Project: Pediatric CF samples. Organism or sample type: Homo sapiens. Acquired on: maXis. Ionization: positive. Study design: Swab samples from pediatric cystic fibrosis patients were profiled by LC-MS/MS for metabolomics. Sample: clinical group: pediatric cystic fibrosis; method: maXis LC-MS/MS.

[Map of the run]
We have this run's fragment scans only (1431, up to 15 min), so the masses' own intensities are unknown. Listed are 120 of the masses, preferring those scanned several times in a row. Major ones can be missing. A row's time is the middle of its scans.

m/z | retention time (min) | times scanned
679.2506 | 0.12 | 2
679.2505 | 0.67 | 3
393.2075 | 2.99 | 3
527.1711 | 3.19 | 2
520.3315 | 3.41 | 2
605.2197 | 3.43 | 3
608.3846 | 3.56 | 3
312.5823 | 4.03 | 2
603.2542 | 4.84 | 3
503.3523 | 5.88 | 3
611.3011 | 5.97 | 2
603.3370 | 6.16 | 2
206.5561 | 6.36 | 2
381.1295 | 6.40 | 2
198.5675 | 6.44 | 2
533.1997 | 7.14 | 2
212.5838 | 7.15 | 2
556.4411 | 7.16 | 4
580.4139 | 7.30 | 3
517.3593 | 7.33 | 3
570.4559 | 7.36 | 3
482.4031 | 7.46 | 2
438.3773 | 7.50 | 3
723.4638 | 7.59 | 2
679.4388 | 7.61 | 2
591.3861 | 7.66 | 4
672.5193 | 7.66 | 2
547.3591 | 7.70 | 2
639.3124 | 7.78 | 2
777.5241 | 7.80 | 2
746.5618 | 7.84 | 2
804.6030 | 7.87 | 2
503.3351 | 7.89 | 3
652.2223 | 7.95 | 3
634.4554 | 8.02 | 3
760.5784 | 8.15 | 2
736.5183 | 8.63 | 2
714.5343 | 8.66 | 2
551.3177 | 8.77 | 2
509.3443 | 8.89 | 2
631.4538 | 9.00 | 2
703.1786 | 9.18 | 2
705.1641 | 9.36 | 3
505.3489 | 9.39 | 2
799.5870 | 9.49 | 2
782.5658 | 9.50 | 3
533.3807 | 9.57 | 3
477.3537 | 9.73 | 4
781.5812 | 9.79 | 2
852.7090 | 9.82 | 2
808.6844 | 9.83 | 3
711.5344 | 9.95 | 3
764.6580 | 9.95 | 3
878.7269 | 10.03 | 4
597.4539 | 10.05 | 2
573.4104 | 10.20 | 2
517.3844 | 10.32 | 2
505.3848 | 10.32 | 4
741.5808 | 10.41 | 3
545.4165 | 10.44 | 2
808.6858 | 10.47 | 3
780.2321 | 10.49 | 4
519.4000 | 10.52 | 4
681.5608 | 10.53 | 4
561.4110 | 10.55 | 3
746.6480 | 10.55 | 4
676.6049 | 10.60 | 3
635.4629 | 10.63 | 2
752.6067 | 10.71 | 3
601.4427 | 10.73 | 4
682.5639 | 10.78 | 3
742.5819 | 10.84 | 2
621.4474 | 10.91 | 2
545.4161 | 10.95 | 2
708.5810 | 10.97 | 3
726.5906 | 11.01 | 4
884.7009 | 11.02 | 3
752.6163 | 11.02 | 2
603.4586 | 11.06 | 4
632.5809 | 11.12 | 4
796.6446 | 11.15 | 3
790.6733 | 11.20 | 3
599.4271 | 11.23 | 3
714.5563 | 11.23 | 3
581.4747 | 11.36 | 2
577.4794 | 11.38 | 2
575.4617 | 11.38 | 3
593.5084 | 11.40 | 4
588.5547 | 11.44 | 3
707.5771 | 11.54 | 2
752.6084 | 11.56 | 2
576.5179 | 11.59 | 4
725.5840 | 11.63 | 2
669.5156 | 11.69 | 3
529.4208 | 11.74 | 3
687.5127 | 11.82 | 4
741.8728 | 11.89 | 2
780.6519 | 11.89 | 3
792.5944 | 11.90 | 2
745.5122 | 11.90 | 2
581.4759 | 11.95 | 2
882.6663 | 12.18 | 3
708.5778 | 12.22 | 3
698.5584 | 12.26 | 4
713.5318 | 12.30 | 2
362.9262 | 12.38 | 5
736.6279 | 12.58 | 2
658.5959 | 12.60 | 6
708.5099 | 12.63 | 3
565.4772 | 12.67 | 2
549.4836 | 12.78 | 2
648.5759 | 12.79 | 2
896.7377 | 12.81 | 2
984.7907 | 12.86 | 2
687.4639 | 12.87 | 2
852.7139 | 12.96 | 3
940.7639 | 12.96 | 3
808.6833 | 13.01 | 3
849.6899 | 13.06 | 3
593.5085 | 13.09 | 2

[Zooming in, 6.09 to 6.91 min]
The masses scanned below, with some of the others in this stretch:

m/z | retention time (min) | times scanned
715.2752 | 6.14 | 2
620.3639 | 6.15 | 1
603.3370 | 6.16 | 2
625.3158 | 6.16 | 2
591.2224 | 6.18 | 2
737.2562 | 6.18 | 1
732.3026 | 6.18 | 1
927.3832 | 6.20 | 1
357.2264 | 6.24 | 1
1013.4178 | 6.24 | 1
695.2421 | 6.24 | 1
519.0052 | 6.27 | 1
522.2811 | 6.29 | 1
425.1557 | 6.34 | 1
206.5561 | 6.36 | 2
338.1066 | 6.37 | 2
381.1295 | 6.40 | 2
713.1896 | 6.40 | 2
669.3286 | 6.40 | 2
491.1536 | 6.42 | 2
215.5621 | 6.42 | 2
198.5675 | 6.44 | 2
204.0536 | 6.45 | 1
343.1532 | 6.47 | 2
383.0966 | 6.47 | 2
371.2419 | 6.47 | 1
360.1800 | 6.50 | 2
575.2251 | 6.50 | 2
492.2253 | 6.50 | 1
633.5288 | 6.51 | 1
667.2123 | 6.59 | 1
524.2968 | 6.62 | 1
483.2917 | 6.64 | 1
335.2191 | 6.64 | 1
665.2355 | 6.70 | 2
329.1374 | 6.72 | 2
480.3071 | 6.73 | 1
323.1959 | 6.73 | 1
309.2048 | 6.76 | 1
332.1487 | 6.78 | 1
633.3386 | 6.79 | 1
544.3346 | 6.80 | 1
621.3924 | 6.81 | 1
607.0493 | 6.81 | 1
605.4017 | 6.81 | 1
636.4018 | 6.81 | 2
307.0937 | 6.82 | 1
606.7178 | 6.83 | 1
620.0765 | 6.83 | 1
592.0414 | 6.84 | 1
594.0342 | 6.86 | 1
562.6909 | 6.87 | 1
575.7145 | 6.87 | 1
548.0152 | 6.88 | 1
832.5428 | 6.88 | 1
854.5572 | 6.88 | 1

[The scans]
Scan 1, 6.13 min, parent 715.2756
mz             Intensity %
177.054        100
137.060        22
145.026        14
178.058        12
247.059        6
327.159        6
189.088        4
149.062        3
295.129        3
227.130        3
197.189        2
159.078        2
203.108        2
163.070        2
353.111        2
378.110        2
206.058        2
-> Tentative composition C40H43O12+. Class: Dibenzylbutane lignans.
Annotated peaks:
- m/z 137.060 C8H9O2+
- m/z 177.054 C10H9O3+
- m/z 247.059 C13H11O5+
- m/z 327.159 C20H23O4+

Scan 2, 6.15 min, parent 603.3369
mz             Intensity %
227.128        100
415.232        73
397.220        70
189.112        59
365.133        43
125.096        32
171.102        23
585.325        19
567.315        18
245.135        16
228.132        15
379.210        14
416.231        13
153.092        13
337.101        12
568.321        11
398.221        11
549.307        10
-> Tentative composition C30H51O12+.
Annotated peaks:
- m/z 125.096 C8H13O+
- m/z 189.112 C9H17O4+
- m/z 227.128 C12H19O4+
- m/z 379.210 C21H31O6+
- m/z 397.220 C21H33O7+
- m/z 415.232 C21H35O8+
- m/z 549.307 C30H45O9+ (loss of 3 H2O)
- m/z 567.315 C30H47O10+ (loss of 2 H2O)
- m/z 568.321 C30H48O10+•
- m/z 585.325 C30H49O11+ (loss of H2O)

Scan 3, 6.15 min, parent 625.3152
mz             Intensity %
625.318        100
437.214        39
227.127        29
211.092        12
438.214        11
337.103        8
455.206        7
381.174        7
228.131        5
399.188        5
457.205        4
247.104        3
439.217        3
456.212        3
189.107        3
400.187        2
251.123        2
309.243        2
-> Tentative composition C30H50NaO12+.
Annotated peaks:
- m/z 227.127 C12H19O4+
- m/z 309.243 C19H33O3+
- m/z 381.174 C16H29O10+
- m/z 455.206 C17H36NaO12+
- m/z 625.318 precursor

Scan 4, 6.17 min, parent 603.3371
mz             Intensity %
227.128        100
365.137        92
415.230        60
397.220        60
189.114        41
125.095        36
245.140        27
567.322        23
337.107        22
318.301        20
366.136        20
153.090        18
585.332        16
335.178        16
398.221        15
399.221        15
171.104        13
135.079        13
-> Tentative composition C30H51O12+. A better scan would help confirm this.

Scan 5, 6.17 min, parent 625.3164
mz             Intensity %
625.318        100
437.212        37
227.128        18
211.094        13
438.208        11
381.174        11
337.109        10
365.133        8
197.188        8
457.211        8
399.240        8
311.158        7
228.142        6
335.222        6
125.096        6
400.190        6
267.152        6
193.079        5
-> Tentative composition C30H50NaO12+.
Annotated peaks:
- m/z 125.096 C8H13O+
- m/z 211.094 C9H16NaO4+
- m/z 227.128 C12H19O4+
- m/z 335.222 C20H31O4+
- m/z 337.109 C11H22NaO10+
- m/z 437.212 C21H34NaO8+
- m/z 625.318 precursor

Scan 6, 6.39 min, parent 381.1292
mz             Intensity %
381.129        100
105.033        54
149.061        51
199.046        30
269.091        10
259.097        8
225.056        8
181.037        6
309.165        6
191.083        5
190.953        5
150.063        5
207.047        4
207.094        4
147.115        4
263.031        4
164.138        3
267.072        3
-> Tentative composition C20H22NaO6+. A better scan would help confirm this.

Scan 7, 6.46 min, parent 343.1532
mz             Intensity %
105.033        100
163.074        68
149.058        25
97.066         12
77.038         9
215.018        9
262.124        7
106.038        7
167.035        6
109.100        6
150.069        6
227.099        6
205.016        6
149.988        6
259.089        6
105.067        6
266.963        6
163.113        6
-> Likely Di(propylene glycol) dibenzoate, CC(COCC(C)OC(=O)c1ccccc1)OC(=O)c1ccccc1 or a close isomer (C20H22O5, [M+H]+).
Annotated peaks:
- m/z 77.038 C6H5+
- m/z 105.033 C7H5O+
- m/z 163.074 C10H11O2+
Ranked candidates for C20H22O5 [M+H]+:
- Di(propylene glycol) dibenzoate, CC(COCC(C)OC(=O)c1ccccc1)OC(=O)c1ccccc1: 43%
- 3-(2-benzoyloxypropoxy)propyl benzoate, CC(COCCCOC(=O)c1ccccc1)OC(=O)c1ccccc1: 11%
- 2-(2-benzoyloxypropoxy)propyl benzoate, CC(COC(=O)c1ccccc1)OCC(C)OC(=O)c1ccccc1: 10%
- 3-(3-benzoyloxypropoxy)propyl benzoate, O=C(OCCCOCCCOC(=O)c1ccccc1)c1ccccc1: 7%
- something else: 29%

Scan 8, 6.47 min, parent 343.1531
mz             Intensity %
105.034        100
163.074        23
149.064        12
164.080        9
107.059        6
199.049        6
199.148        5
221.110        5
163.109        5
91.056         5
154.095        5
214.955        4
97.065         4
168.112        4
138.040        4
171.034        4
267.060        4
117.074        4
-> [M+H]+ of C20H22O5; a weak lead is Di(propylene glycol) dibenzoate, CC(COCC(C)OC(=O)c1ccccc1)OC(=O)c1ccccc1 or something close to it.
Annotated peaks:
- m/z 97.065 C6H9O+
- m/z 105.034 C7H5O+
- m/z 163.074 C10H11O2+
- m/z 199.148 C15H19+
Ranked candidates for C20H22O5 [M+H]+:
- Di(propylene glycol) dibenzoate, CC(COCC(C)OC(=O)c1ccccc1)OC(=O)c1ccccc1: 21%
- 2-(2-benzoyloxypropoxy)propyl benzoate, CC(COC(=O)c1ccccc1)OCC(C)OC(=O)c1ccccc1: 6%
- something else: 73%

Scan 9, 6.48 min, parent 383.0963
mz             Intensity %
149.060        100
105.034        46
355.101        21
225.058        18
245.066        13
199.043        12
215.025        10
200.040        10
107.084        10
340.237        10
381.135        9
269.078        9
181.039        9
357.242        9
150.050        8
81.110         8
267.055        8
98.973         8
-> Neutral losses: CO to 355.101. No formula scored well. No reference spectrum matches.

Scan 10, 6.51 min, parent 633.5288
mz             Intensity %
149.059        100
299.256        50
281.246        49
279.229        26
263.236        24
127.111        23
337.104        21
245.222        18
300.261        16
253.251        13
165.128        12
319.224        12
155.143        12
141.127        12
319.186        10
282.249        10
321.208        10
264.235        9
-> Ion formula C36H73O8+; adduct and structure open. Class: Fatty Acyls.
Annotated peaks:
- m/z 127.111 C8H15O+
- m/z 141.127 C9H17O+
- m/z 149.059 C9H9O2+
- m/z 155.143 C10H19O+
- m/z 253.251 C17H33O+
- m/z 263.236 C18H31O+
- m/z 281.246 C18H33O2+
- m/z 299.256 C18H35O3+

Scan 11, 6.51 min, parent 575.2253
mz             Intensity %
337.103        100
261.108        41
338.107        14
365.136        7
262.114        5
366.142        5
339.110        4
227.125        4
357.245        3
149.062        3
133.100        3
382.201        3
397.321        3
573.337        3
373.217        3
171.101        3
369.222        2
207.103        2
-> Tentative composition C31H36NaO9+.
Annotated peaks:
- m/z 261.108 C13H18NaO4+
- m/z 337.103 C18H18NaO5+

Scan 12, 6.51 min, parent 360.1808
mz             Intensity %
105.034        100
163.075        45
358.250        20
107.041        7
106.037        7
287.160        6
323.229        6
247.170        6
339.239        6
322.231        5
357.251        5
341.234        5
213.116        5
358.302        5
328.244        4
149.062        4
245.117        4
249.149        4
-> Ion formula C20H26NO5+; adduct and structure open. A better scan would help confirm this.
Annotated peaks:
- m/z 105.034 C7H5O+
- m/z 163.075 C10H11O2+
- m/z 245.117 C15H17O3+
- m/z 249.149 C15H21O3+

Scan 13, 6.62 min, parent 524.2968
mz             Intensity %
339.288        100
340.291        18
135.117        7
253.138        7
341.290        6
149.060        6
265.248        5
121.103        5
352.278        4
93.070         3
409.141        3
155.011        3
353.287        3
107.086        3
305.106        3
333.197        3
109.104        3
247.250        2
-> Ion formula C24H47NO9P+; adduct and structure open. Class: Glycerophospholipids.
Annotated peaks:
- m/z 135.117 C10H15+
- m/z 339.288 C21H39O3+

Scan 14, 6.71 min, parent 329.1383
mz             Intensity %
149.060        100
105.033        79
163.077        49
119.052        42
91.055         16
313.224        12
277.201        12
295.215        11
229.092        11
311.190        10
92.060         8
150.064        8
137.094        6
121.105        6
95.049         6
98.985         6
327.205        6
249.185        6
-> Likely formula C19H20O5 ([M+H]+, ion C19H21O5+).

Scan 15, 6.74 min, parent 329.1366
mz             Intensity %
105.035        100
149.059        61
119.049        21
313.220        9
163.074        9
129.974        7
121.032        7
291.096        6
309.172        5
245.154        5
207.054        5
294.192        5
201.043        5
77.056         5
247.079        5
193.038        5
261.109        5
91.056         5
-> Likely formula C19H20O5 ([M+H]+, ion C19H21O5+).

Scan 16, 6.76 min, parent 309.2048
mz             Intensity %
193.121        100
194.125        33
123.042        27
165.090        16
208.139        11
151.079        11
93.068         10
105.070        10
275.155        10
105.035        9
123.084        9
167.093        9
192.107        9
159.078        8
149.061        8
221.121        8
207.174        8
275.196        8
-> Tentative composition C18H29O4+.
Annotated peaks:
- m/z 105.070 C8H9+
- m/z 165.090 C10H13O2+
- m/z 193.121 C12H17O2+
- m/z 207.174 C14H23O+

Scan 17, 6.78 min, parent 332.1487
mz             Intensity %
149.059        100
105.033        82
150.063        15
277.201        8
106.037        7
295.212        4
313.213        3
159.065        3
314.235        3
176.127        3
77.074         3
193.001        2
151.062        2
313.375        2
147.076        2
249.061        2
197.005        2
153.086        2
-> Tentative composition C18H22NO5+. This ion alone may not settle the call.
Annotated peaks:
- m/z 105.033 C7H5O+
- m/z 149.059 C9H9O2+

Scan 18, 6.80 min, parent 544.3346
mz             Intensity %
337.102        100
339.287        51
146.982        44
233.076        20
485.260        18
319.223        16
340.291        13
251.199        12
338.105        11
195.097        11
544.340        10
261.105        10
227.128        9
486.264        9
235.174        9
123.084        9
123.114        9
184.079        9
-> Ion formula C26H52NNaO7P+; adduct and structure open. A better scan would help confirm this.

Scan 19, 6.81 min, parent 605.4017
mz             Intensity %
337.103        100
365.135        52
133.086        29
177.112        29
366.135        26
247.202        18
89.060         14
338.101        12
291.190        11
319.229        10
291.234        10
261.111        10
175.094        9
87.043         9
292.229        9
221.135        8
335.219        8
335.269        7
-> By mass alone: 133.086 C6H13O3+, 89.060 C4H9O2+, 87.043 C4H7O2+. Possible markers: 133.086 (polyethylene glycol unit). No formula scored well. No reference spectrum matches.

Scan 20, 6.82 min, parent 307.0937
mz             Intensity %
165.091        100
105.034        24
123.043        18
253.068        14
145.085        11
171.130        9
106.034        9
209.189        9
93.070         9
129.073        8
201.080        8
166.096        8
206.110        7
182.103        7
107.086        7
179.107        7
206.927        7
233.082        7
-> Likely formula C17H16O4 ([M+Na]+, ion C17H16NaO4+). A better scan would help confirm this.
Annotated peaks:
- m/z 93.070 C7H9+
- m/z 107.086 C8H11+
- m/z 123.043 C7H7O2+
- m/z 165.091 C10H13O2+
Ranked candidates for C17H16O4 [M+Na]+:
- CC(COC(=O)c1ccccc1)OC(=O)c1ccccc1: 33%
- 3-benzoyloxypropyl benzoate, O=C(OCCCOC(=O)c1ccccc1)c1ccccc1: 3%
- something else: 64%

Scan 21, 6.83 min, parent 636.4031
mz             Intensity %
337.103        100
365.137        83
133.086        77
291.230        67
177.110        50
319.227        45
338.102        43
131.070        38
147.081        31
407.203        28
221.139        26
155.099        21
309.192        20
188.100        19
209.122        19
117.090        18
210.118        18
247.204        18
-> By mass alone: 133.086 C6H13O3+, 131.070 C6H11O3+. Possible markers: 133.086 (polyethylene glycol unit). No formula scored well. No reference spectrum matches.

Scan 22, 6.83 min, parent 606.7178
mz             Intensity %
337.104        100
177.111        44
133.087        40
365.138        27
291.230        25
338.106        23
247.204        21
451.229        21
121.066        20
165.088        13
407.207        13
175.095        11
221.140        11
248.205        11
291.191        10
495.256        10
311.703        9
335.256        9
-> No formula scored well. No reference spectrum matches.

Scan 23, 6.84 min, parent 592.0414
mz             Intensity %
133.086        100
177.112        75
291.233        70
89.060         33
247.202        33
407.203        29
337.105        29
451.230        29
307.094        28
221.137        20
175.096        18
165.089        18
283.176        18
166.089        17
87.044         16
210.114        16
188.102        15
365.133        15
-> By mass alone: 89.060 C4H9O2+, 87.044 C4H7O2+. Possible markers: 89.060 (polyethylene glycol unit). No formula scored well. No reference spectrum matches.

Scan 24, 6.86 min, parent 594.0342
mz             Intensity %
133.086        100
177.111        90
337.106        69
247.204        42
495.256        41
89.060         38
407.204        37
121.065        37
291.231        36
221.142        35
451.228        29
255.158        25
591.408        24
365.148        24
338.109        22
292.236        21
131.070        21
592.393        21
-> By mass alone: 133.086 C6H13O3+, 131.070 C6H11O3+, 121.065 C8H9O+. Possible markers: 133.086 (polyethylene glycol unit). No formula scored well. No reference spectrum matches.

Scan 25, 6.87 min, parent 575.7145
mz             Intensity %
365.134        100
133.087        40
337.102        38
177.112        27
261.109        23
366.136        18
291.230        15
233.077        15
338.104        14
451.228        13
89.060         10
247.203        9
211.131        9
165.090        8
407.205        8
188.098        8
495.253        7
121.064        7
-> By mass alone: 121.064 C8H9O+, 89.060 C4H9O2+. No formula scored well. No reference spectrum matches.

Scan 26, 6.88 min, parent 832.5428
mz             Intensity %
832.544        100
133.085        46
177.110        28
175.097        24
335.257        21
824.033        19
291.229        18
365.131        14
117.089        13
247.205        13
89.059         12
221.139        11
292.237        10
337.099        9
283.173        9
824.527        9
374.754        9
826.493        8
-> By mass alone: 89.059 C4H9O2+. Possible markers: 89.059 (polyethylene glycol unit). No formula scored well. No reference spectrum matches.

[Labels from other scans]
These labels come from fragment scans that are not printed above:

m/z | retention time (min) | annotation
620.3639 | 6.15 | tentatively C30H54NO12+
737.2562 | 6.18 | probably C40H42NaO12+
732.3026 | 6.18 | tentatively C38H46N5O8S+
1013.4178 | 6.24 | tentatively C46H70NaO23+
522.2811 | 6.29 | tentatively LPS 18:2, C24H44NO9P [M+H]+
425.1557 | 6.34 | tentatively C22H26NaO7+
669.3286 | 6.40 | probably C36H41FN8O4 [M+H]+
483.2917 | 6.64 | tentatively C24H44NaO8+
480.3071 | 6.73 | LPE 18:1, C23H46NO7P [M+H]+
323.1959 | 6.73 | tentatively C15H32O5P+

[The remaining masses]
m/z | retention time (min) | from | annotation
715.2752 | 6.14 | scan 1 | tentatively C40H43O12+
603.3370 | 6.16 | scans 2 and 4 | tentatively C30H51O12+
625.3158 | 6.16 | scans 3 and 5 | tentatively C30H50NaO12+
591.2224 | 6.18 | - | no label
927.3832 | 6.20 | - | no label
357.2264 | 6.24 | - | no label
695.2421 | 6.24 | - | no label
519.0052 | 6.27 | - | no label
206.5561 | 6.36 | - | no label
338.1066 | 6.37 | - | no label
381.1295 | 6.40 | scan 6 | tentatively C20H22NaO6+
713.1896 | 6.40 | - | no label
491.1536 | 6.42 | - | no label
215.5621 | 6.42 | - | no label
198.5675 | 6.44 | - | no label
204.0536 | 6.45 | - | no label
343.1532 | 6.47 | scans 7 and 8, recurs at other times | likely Di(propylene glycol) dibenzoate or an isomer, C20H22O5 [M+H]+, usually a lab contaminant (perhaps background, or a peak's tail)
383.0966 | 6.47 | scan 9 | no label
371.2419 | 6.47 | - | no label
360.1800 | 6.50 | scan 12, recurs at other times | probably C20H26NO5+ (perhaps background, or a peak's tail)
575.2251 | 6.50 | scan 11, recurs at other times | tentatively C31H36NaO9+ (perhaps background, or a peak's tail)
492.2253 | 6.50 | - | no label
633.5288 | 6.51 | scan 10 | C36H73O8+
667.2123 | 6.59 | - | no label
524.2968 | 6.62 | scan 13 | C24H47NO9P+
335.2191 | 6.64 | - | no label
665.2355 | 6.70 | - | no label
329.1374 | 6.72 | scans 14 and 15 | probably C19H20O5 [M+H]+
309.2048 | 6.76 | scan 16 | tentatively C18H29O4+
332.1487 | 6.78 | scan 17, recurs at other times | tentatively C18H22NO5+ (perhaps background, or a peak's tail)
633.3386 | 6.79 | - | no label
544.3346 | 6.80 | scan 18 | probably C26H52NNaO7P+
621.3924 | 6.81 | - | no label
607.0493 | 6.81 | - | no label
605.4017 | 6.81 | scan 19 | no label
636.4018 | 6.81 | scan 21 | no label
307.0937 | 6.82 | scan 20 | probably C17H16O4 [M+Na]+
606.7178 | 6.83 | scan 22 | no label
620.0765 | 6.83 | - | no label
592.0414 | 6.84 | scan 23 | no label
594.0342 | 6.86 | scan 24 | no label
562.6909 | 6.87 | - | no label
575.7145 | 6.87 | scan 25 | no label
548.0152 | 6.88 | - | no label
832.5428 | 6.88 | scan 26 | no label
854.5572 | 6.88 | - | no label